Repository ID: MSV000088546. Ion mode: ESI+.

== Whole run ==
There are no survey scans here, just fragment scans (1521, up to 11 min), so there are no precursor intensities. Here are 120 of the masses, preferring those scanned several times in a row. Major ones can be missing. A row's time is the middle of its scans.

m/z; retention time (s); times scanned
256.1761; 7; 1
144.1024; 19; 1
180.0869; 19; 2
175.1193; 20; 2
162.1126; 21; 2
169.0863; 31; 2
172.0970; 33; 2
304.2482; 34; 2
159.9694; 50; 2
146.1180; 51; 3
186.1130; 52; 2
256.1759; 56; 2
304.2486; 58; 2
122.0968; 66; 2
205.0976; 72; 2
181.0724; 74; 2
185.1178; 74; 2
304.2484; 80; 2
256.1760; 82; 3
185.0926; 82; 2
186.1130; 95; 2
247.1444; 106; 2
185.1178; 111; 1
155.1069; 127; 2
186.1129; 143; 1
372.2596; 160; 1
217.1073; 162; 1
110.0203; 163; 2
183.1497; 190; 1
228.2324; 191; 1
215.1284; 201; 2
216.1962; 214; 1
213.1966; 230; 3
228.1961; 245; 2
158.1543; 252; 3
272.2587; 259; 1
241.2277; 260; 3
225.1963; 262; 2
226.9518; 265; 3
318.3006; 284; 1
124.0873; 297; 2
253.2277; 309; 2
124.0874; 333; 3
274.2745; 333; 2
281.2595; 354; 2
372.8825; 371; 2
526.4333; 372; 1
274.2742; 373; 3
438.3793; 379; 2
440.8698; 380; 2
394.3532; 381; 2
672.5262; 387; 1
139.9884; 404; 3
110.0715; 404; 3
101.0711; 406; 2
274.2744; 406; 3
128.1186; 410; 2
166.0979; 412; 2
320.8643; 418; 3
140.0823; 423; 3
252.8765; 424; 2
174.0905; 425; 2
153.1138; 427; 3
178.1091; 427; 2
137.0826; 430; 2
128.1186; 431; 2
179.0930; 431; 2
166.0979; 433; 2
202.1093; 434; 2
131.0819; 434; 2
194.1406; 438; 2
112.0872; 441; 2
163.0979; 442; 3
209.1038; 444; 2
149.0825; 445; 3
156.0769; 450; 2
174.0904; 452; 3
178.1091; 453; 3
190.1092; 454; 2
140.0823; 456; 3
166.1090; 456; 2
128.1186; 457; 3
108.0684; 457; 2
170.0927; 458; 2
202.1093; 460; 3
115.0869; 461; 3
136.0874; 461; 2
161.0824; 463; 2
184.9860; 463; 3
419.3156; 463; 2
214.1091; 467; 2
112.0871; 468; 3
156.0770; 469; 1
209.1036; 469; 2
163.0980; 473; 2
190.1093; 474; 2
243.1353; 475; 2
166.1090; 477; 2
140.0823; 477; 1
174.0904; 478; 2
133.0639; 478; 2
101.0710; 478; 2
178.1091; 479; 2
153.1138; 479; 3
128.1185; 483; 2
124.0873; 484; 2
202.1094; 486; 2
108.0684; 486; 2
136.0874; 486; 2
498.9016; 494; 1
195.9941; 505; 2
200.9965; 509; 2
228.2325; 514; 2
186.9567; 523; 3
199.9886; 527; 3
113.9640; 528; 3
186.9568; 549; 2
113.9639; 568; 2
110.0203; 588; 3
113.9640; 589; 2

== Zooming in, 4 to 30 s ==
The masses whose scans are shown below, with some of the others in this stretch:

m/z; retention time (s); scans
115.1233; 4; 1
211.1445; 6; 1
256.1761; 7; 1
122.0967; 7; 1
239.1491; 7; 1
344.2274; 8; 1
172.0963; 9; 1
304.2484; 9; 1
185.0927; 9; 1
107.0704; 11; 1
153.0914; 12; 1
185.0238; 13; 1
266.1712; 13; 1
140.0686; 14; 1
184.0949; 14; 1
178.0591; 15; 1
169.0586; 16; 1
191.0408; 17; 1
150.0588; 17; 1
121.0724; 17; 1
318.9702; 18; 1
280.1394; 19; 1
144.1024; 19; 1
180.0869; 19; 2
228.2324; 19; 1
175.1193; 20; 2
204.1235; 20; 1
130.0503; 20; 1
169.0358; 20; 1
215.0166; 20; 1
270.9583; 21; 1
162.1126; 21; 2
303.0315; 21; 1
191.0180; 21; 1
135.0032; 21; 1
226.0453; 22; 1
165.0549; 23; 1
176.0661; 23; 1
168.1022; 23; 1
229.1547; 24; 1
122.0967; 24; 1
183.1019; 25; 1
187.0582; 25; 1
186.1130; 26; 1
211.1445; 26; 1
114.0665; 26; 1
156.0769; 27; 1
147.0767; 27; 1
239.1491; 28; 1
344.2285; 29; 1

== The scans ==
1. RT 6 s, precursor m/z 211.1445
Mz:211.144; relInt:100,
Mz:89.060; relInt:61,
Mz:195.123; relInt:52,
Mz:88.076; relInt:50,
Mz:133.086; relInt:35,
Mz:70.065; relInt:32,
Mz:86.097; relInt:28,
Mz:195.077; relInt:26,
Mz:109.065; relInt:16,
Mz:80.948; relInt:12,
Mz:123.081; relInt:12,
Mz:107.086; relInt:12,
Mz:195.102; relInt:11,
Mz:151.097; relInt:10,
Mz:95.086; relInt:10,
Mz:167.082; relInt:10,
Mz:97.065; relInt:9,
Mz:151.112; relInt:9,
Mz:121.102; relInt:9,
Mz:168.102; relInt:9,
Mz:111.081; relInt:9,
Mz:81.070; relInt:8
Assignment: Ion C11H19N2O2+, likely [M+H]+ of C11H18N2O2; structure open. Estimated probability 0.89.
Peaks: 70.065 = C4H8N+; 81.070 = C6H9+; 86.097 = C5H12N+; 88.076 = C4H10NO+; 95.086 = C7H11+; 97.065 = C6H9O+; 107.086 = C8H11+; 109.065 = C7H9O+; 111.081 = C7H11O+; 121.102 = C9H13+ (C2H6N2O2 lost); 123.081 = C8H11O+ (C3H8N2O lost); 151.112 = C10H15O+ (CH4N2O lost); 167.082 = C8H11N2O2+ (C3H8 lost); 168.102 = C9H14NO2+ (C2H5N lost); 211.144 = C11H19N2O2+ precursor

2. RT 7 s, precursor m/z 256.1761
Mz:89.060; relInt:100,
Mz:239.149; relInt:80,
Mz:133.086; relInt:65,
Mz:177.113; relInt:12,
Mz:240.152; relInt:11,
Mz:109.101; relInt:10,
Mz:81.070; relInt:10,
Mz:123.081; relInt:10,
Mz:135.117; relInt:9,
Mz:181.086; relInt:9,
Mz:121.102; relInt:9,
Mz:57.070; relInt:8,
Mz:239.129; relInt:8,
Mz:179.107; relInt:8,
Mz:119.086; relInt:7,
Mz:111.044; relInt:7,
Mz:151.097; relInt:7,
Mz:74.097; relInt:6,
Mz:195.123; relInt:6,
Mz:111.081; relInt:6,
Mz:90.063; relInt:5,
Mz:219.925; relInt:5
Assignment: Tentatively pentaethylene glycol, OCCOCCOCCOCCOCCO (C10H22O6, [M+NH4]+). Estimated probability 0.61.
Possible structures for C10H22O6 [M+NH4]+ (probability): pentaethylene glycol, OCCOCCOCCOCCOCCO (0.61); other (0.39)
Peaks: 57.070 = C4H9+; 81.070 = C6H9+; 89.060 = C4H9O2+; 109.101 = C8H13+; 111.044 = C6H7O2+; 111.081 = C7H11O+; 119.086 = C9H11+; 121.102 = C9H13+; 123.081 = C8H11O+; 133.086 = C6H13O3+; 151.097 = C6H15O4+; 177.113 = C8H17O4+; 195.123 = C8H19O5+ (C2H7NO lost); 239.149 = C10H23O6+ (NH3 lost)

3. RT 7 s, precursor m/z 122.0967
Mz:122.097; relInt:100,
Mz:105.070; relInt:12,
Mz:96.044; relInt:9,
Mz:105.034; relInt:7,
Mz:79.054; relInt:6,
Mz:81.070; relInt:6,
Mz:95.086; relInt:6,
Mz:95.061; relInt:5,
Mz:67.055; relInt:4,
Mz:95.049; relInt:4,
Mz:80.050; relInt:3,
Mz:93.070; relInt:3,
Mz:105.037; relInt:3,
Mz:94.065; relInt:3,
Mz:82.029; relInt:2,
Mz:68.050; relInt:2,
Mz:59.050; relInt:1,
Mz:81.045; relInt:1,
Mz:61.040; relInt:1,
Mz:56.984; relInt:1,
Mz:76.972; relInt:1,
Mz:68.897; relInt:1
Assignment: Composition C8H12N+; not identified further. Estimated probability 0.90.
Peaks: 67.055 = C5H7+ (C3H5N lost); 68.050 = C4H6N+ (C4H6 lost); 79.054 = C6H7+ (C2H5N lost); 80.050 = C5H6N+ (C3H6 lost); 81.070 = C6H9+ (C2H3N lost); 93.070 = C7H9+ (CH3N lost); 94.065 = C6H8N+ (C2H4 lost); 95.086 = C7H11+ (HCN lost); 105.070 = C8H9+ (NH3 lost); 122.097 = C8H12N+ precursor

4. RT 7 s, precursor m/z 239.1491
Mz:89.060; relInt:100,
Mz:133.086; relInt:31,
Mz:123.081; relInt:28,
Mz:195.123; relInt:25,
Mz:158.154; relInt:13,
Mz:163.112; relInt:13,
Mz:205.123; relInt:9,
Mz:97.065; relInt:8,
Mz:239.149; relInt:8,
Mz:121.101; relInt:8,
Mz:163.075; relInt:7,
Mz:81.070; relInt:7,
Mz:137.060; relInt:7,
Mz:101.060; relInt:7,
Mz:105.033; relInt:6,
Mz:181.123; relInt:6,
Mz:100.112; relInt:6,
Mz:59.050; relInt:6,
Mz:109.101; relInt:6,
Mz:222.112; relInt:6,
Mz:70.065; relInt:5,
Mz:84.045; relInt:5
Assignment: [M+H]+ of C10H22O6; a weak lead is pentaethylene glycol, OCCOCCOCCOCCOCCO or something close to it. Estimated probability 0.58.
Possible structures for C10H22O6 [M+H]+ (probability): pentaethylene glycol, OCCOCCOCCOCCOCCO (0.43); other (0.57)
Peaks: 59.050 = C3H7O+; 81.070 = C6H9+; 89.060 = C4H9O2+; 97.065 = C6H9O+; 101.060 = C5H9O2+; 105.033 = C7H5O+; 109.101 = C8H13+; 121.101 = C9H13+; 123.081 = C8H11O+; 133.086 = C6H13O3+; 137.060 = C8H9O2+; 195.123 = C8H19O5+ (C2H4O lost); 239.149 = C10H23O6+ precursor

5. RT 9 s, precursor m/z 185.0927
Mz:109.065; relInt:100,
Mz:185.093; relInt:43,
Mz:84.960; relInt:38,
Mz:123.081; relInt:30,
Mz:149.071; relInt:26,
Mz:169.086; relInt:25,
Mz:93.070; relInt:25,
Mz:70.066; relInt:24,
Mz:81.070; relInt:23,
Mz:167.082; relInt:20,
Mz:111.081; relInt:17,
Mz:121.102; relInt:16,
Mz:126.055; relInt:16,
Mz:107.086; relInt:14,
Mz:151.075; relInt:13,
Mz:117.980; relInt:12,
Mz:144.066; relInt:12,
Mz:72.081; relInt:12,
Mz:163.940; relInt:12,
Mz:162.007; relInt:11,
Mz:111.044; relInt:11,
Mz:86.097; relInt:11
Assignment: Ion C8H13N2O3+, likely [M+H]+ of C8H12N2O3; structure open. Estimated probability 0.77.
Peaks: 70.066 = C4H8N+; 72.081 = C4H10N+; 81.070 = C6H9+; 86.097 = C5H12N+ (C3HNO3 lost); 93.070 = C7H9+ (CH4N2O3 lost); 109.065 = C7H9O+ (CH4N2O2 lost); 111.044 = C6H7O2+ (C2H6N2O lost); 111.081 = C7H11O+ (CH2N2O2 lost); 126.055 = C6H8NO2+ (C2H5NO lost); 144.066 = C6H10NO3+ (C2H3N lost); 149.071 = C8H9N2O+ (2 H2O lost); 167.082 = C8H11N2O2+ (H2O lost); 185.093 = C8H13N2O3+ precursor

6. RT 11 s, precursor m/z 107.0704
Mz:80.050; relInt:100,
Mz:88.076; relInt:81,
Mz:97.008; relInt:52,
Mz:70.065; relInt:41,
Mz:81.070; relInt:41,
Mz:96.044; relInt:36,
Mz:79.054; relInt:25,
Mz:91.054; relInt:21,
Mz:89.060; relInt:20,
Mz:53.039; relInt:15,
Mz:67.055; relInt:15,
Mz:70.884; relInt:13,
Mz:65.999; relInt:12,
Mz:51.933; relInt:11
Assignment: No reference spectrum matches. No confident formula. Mass differences fit H2O to 89.060, 3 H2O to 53.039. Low-mass fragments fit 89.060 C4H9O2+, 70.065 C4H8N+. Often a marker: 89.060 (polyethylene glycol unit), 70.065 (proline immonium); isomers are possible.

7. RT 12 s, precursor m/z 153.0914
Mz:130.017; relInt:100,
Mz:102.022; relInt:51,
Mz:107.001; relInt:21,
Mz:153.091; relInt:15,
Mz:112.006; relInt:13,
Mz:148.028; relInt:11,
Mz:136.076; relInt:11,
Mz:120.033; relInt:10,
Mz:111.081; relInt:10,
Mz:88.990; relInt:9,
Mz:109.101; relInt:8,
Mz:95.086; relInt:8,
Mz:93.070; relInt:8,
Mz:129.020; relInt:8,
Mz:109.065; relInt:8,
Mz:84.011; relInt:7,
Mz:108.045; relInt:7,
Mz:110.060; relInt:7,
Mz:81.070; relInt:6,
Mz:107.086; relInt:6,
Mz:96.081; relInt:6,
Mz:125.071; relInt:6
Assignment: Ion formula probably C9H13O2+. This spectrum alone may not be enough to confirm it. Some main peaks are unassigned, so the spectrum may be mixed.

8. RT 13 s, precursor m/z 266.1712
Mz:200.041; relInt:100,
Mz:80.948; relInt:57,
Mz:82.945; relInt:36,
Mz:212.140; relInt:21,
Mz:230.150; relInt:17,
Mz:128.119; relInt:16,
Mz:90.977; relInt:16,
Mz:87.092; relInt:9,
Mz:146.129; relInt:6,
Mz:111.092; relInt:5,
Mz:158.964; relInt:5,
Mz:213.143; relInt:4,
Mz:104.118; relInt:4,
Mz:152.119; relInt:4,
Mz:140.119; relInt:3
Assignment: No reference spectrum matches. No confident formula. Mass differences fit 2 H2O to 230.150, 3 H2O to 212.140. Low-mass fragments fit 146.129 C6H16N3O+, 128.119 C6H14N3+, 87.092 C4H11N2+.

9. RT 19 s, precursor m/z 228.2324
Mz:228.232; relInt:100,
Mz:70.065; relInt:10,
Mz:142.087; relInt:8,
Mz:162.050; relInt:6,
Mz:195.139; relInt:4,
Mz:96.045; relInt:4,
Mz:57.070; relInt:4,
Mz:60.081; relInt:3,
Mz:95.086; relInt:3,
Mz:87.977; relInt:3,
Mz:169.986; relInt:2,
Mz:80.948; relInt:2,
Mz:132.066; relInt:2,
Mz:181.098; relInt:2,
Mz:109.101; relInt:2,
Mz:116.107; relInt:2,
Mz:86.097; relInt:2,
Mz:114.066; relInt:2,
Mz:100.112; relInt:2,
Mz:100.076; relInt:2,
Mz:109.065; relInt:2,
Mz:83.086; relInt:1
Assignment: Ion formula probably C14H30NO+.

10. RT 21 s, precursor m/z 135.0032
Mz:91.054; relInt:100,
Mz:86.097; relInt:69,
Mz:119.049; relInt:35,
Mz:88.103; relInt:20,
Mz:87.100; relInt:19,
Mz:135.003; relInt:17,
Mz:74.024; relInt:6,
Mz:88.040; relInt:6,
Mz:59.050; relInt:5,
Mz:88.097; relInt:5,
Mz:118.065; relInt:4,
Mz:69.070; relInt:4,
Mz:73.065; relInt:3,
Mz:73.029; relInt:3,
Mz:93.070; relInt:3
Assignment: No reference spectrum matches. No confident formula.

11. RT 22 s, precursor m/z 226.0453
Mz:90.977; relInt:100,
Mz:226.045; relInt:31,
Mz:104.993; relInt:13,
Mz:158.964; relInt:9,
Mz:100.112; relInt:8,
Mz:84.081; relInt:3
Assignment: Reads as inorganic or metal-containing ion. Estimated probability 0.80.

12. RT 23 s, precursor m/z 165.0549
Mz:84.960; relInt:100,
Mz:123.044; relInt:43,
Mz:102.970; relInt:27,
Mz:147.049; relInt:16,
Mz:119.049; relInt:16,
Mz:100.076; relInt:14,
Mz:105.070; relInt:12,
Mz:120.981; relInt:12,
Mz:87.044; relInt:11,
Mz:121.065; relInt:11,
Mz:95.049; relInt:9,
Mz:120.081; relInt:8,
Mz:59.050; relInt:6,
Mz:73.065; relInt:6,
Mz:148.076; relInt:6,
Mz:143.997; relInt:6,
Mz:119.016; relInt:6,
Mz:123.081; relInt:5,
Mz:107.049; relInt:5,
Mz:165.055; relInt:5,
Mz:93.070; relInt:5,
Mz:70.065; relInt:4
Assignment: Composition C9H9O3+; not identified further. Some main peaks are unassigned, so the spectrum may be mixed.

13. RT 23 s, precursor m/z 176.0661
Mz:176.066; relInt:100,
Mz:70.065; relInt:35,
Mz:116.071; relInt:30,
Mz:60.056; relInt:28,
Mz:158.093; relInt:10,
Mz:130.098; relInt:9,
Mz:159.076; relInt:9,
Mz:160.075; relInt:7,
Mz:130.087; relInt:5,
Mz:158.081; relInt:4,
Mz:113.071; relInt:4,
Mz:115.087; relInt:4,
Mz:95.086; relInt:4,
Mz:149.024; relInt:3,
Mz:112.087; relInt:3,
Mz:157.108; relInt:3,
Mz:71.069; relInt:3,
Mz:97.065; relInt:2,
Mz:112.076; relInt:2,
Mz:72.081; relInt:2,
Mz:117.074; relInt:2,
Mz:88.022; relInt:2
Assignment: Ion formula probably C5H10N3O4+. This scan alone may not settle the call.

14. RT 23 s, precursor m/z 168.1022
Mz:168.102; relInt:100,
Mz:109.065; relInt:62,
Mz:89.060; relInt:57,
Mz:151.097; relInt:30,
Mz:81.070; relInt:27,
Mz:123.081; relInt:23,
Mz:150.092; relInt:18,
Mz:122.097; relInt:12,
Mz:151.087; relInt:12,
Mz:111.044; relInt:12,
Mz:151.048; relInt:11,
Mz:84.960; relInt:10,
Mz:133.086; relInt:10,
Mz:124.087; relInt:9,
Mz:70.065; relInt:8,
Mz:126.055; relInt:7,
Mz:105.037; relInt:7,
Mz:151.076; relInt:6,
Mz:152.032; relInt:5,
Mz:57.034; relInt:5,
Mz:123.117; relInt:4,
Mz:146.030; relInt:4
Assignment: Ion C9H14NO2+, likely [M+H]+ of C9H13NO2; structure open. Estimated probability 0.77.
Possible structures for C9H13NO2 [M+H]+ (probability): Azaspirodecanedione, O=C1CC2(CCCC2)CC(=O)N1 (0.45); other (0.55)
Peaks: 57.034 = C3H5O+; 70.065 = C4H8N+ (C5H6O2 lost); 81.070 = C6H9+ (C3H5NO2 lost); 109.065 = C7H9O+ (C2H5NO lost); 111.044 = C6H7O2+ (C3H7N lost); 122.097 = C8H12N+ (CH2O2 lost); 123.081 = C8H11O+ (CH3NO lost); 126.055 = C6H8NO2+ (C3H6 lost); 150.092 = C9H12NO+ (H2O lost); 151.076 = C9H11O2+ (NH3 lost); 168.102 = C9H14NO2+ precursor

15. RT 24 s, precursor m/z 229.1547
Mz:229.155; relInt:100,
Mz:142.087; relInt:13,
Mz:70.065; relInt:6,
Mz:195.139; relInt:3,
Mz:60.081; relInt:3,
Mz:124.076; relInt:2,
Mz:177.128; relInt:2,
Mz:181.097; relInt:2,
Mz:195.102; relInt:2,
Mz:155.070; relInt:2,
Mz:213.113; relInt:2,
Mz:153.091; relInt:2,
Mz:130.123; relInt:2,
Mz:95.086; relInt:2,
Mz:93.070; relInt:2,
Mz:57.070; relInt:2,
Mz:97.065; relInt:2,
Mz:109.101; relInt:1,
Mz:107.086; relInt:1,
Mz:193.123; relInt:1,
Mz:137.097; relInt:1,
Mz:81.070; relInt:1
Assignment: Tentatively Tmap, CC(C(=O)N1CCCC1C(=O)[O-])[N+](C)(C)C (C11H21N2O3, [M]+). Estimated probability 0.65. Class: Carboxylic acids and derivatives. This scan alone may not settle the call.
Possible structures for C11H20N2O3 [M]+ (probability): Tmap, CC(C(=O)N1CCCC1C(=O)[O-])[N+](C)(C)C (0.65); other (0.35)
Peaks: 57.070 = C4H9+; 60.081 = C3H10N+; 70.065 = C4H8N+; 81.070 = C6H9+; 93.070 = C7H9+; 95.086 = C7H11+; 97.065 = C6H9O+; 107.086 = C8H11+; 109.101 = C8H13+; 124.076 = C7H10NO+; 130.123 = C7H16NO+ (C4H5NO2 lost); 137.097 = C9H13O+ (C2H8N2O2 lost); 142.087 = C7H12NO2+ (C4H9NO lost); 153.091 = C9H13O2+ (C2H8N2O lost); 155.070 = C8H11O3+ (C3H10N2 lost); 181.097 = C9H13N2O2+; 229.155 = C11H21N2O3+ precursor

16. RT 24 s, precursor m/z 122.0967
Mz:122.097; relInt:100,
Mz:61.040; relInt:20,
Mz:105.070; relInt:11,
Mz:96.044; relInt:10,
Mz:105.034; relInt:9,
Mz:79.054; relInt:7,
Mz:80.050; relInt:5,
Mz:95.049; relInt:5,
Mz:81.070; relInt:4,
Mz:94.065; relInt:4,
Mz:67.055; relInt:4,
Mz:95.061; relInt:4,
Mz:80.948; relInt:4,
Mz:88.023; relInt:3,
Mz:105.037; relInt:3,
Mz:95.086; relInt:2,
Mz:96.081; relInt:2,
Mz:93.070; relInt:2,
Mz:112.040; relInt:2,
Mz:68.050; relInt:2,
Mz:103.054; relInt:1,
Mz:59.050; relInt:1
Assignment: Composition C8H12N+; not identified further.

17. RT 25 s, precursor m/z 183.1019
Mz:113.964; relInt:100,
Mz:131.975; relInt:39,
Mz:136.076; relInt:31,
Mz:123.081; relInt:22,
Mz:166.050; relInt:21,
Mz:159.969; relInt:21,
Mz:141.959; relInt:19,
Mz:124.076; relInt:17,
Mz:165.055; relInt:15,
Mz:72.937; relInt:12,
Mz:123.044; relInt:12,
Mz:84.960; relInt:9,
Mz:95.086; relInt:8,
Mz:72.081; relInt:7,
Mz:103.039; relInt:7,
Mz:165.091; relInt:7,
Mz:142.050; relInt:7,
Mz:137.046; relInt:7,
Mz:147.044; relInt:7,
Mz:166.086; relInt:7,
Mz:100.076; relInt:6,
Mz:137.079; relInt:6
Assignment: Composition C10H15O3+; not identified further. Some main peaks are unassigned, so the spectrum may be mixed.

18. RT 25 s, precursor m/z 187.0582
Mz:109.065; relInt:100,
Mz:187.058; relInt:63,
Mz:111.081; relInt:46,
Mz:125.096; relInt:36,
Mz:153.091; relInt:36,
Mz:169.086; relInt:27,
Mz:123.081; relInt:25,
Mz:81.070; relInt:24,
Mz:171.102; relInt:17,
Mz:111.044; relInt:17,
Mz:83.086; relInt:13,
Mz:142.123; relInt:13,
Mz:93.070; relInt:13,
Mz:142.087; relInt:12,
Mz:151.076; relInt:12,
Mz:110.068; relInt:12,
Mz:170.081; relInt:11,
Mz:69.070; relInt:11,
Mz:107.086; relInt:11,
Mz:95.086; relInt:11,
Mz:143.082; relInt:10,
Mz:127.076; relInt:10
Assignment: Ion formula probably C6H12NaO5+. This spectrum alone may not be enough to confirm it. Some main peaks are unassigned, so the spectrum may be mixed.

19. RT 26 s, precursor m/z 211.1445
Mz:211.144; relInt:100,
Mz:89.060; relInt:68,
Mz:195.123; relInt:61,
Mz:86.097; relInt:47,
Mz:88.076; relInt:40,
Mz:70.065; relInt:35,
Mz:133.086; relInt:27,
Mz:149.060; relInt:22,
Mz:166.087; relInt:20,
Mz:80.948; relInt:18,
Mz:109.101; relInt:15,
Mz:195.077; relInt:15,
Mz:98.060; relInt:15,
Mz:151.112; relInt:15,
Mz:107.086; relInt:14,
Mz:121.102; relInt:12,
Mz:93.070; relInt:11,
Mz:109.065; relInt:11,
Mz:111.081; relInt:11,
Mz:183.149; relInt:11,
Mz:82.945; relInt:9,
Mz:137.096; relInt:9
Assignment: Ion C11H19N2O2+, likely [M+H]+ of C11H18N2O2; structure open. Estimated probability 0.90.
Peaks: 70.065 = C4H8N+; 86.097 = C5H12N+; 88.076 = C4H10NO+; 93.070 = C7H9+; 98.060 = C5H8NO+; 107.086 = C8H11+; 109.065 = C7H9O+; 109.101 = C8H13+; 111.081 = C7H11O+; 121.102 = C9H13+ (C2H6N2O2 lost); 137.096 = C9H13O+ (C2H6N2O lost); 151.112 = C10H15O+ (CH4N2O lost); 166.087 = C9H12NO2+ (C2H7N lost); 183.149 = C10H19N2O+ (CO lost); 211.144 = C11H19N2O2+ precursor

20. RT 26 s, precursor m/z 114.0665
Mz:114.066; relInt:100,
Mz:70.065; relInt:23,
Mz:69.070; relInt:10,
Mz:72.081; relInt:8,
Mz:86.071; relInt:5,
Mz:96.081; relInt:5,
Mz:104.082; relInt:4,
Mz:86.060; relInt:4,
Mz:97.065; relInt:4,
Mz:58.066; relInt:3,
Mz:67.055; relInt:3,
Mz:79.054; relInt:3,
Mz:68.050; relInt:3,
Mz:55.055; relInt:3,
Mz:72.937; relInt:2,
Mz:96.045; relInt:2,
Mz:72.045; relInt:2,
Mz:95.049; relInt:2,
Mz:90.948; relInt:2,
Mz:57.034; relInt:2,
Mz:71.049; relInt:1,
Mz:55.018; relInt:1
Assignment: Ion formula probably C4H8N3O+.

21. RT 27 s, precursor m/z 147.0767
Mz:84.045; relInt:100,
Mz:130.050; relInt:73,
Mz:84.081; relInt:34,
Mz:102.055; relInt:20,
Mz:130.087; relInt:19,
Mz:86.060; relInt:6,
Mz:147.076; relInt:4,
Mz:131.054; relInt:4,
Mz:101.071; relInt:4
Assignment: Likely Glutamine, NC(=O)CCC(N)C(=O)O (C5H10N2O3, [M+H]+). Estimated probability 0.89. Class: Carboxylic acids and derivatives.
Possible structures for C5H10N2O3 [M+H]+ (probability): Glutamine, NC(=O)CCC(N)C(=O)O (0.89); other (0.11)
Peaks: 84.045 = C4H6NO+ (CH5NO2 lost); 86.060 = C4H8NO+ (CH3NO2 lost); 101.071 = C4H9N2O+ (CH2O2 lost); 102.055 = C4H8NO2+ (CH3NO lost); 130.050 = C5H8NO3+ (NH3 lost); 147.076 = C5H11N2O3+ precursor

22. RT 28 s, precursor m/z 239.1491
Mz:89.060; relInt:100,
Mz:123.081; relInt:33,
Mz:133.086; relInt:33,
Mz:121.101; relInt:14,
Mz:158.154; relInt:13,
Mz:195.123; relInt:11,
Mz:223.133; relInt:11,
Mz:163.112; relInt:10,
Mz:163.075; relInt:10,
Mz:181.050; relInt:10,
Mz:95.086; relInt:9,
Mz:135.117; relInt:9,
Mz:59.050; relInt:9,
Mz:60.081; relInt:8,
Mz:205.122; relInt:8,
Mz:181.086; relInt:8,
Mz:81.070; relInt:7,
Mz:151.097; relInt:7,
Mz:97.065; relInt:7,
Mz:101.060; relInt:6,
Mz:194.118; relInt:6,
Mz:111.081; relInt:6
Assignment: [M+H]+ of C10H22O6; a weak lead is pentaethylene glycol, OCCOCCOCCOCCOCCO or something close to it. Estimated probability 0.58.
Possible structures for C10H22O6 [M+H]+ (probability): pentaethylene glycol, OCCOCCOCCOCCOCCO (0.43); other (0.57)
Peaks: 59.050 = C3H7O+; 81.070 = C6H9+; 89.060 = C4H9O2+; 95.086 = C7H11+; 97.065 = C6H9O+; 101.060 = C5H9O2+; 111.081 = C7H11O+; 121.101 = C9H13+; 123.081 = C8H11O+; 133.086 = C6H13O3+; 151.097 = C6H15O4+ (C4H8O2 lost); 195.123 = C8H19O5+ (C2H4O lost)

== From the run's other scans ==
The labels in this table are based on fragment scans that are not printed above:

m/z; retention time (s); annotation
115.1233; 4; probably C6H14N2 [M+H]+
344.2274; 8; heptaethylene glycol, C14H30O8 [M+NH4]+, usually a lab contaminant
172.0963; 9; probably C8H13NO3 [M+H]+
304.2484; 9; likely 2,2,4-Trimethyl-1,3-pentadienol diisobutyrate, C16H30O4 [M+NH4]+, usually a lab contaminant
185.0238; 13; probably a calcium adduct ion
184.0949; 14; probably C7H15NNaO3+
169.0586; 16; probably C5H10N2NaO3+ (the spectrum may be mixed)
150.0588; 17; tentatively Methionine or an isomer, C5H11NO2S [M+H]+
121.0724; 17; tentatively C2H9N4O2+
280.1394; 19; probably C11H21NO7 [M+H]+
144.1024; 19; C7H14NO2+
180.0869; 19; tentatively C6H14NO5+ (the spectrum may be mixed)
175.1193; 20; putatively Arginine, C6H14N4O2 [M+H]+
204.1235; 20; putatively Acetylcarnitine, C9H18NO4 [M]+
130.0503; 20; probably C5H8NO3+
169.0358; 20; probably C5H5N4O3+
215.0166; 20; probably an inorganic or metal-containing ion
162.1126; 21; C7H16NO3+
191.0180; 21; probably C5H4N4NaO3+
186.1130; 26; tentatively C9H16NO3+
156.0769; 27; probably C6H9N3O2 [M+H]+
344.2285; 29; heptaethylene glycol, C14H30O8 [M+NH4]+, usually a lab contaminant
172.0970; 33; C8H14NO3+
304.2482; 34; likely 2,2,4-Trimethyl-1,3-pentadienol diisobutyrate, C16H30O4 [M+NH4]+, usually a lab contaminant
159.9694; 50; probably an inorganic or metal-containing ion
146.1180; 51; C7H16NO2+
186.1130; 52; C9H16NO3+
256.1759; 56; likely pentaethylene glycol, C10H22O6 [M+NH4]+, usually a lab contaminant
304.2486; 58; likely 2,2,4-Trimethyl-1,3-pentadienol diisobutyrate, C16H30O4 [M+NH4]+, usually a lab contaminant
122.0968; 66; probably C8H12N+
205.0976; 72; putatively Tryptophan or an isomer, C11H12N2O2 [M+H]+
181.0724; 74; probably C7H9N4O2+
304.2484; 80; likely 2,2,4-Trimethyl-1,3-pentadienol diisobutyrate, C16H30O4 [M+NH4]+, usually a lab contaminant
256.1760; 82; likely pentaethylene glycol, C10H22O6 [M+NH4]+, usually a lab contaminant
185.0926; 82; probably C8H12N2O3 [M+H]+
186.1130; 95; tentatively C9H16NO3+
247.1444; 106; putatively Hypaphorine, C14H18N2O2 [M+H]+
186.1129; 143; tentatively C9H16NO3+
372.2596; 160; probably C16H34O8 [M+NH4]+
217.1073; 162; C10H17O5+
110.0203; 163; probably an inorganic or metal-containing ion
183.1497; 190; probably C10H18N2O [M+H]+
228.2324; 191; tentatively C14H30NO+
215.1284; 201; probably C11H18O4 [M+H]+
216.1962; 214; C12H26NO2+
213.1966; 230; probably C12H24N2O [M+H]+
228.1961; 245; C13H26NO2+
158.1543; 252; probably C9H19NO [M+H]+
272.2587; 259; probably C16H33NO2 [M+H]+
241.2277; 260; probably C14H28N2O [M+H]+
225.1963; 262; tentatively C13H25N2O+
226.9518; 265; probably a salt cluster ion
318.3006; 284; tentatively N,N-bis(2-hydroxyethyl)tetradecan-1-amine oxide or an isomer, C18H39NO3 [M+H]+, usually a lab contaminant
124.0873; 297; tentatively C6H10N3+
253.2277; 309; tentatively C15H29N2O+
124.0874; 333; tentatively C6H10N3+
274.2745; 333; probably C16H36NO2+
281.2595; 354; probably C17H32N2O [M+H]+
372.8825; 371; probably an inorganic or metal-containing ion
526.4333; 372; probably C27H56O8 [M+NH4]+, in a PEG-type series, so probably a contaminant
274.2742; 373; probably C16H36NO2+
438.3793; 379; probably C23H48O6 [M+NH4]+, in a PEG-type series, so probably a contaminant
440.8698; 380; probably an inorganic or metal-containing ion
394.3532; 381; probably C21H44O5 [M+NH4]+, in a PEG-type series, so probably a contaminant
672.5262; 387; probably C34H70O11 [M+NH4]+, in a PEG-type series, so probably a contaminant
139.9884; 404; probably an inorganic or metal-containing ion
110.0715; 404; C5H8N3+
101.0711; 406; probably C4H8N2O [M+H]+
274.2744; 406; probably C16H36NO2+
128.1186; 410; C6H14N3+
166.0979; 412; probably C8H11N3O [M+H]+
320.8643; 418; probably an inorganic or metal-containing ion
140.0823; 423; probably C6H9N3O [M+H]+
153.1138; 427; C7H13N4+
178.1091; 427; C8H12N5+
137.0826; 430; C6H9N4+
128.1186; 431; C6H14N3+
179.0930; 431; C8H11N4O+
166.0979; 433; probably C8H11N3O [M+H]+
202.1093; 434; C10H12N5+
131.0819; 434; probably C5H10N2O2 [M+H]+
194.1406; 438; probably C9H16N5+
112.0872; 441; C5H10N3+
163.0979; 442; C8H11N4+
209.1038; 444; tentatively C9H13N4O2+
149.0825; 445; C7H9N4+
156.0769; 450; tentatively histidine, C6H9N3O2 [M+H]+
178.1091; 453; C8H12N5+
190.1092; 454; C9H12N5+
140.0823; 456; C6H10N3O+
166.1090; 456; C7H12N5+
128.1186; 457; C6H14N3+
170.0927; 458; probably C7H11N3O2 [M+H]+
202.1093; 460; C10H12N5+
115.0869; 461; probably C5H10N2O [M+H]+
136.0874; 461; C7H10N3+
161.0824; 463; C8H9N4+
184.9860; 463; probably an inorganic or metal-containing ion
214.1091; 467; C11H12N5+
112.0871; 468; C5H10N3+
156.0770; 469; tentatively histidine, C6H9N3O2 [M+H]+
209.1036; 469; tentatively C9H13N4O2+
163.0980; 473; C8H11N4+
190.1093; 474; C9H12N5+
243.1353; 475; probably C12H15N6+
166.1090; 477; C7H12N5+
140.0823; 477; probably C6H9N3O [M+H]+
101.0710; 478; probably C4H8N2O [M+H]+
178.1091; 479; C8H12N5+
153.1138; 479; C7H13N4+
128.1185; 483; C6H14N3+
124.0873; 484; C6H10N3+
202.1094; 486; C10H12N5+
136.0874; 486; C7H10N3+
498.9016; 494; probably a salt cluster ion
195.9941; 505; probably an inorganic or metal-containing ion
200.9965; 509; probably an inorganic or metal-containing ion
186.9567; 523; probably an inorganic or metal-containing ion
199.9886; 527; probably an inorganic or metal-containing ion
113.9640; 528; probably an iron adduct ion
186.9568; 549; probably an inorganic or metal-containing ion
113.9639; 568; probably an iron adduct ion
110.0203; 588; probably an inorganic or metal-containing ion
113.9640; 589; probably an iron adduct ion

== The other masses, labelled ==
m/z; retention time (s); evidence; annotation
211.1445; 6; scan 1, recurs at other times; probably C11H18N2O2 [M+H]+ (perhaps background, or a peak's tail)
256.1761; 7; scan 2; tentatively pentaethylene glycol, C10H22O6 [M+NH4]+, usually a lab contaminant
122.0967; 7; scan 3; C8H12N+
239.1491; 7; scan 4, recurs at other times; tentatively pentaethylene glycol or an isomer, C10H22O6 [M+H]+, usually a lab contaminant (perhaps background, or a peak's tail)
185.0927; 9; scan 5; probably C8H12N2O3 [M+H]+
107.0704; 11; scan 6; not assigned
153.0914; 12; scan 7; tentatively C9H13O2+ (the spectrum may be mixed)
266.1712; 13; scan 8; not assigned
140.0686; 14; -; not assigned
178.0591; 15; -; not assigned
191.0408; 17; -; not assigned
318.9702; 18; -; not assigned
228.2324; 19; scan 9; tentatively C14H30NO+
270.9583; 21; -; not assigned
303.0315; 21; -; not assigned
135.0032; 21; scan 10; not assigned
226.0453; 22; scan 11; probably an inorganic or metal-containing ion
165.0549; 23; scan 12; probably C9H9O3+ (the spectrum may be mixed)
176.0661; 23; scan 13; tentatively C5H10N3O4+
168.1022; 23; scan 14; probably C9H13NO2 [M+H]+
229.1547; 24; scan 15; tentatively Tmap, C11H21N2O3 [M]+
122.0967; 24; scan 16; probably C8H12N+
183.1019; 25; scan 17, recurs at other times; probably C10H15O3+ (the spectrum may be mixed) (perhaps background, or a peak's tail)
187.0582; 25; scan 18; tentatively C6H12NaO5+ (the spectrum may be mixed)
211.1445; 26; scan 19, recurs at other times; probably C11H18N2O2 [M+H]+ (perhaps background, or a peak's tail)
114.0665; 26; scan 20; tentatively C4H8N3O+
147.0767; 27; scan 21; likely Glutamine, C5H10N2O3 [M+H]+
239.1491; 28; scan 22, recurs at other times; tentatively pentaethylene glycol or an isomer, C10H22O6 [M+H]+, usually a lab contaminant (perhaps background, or a peak's tail)
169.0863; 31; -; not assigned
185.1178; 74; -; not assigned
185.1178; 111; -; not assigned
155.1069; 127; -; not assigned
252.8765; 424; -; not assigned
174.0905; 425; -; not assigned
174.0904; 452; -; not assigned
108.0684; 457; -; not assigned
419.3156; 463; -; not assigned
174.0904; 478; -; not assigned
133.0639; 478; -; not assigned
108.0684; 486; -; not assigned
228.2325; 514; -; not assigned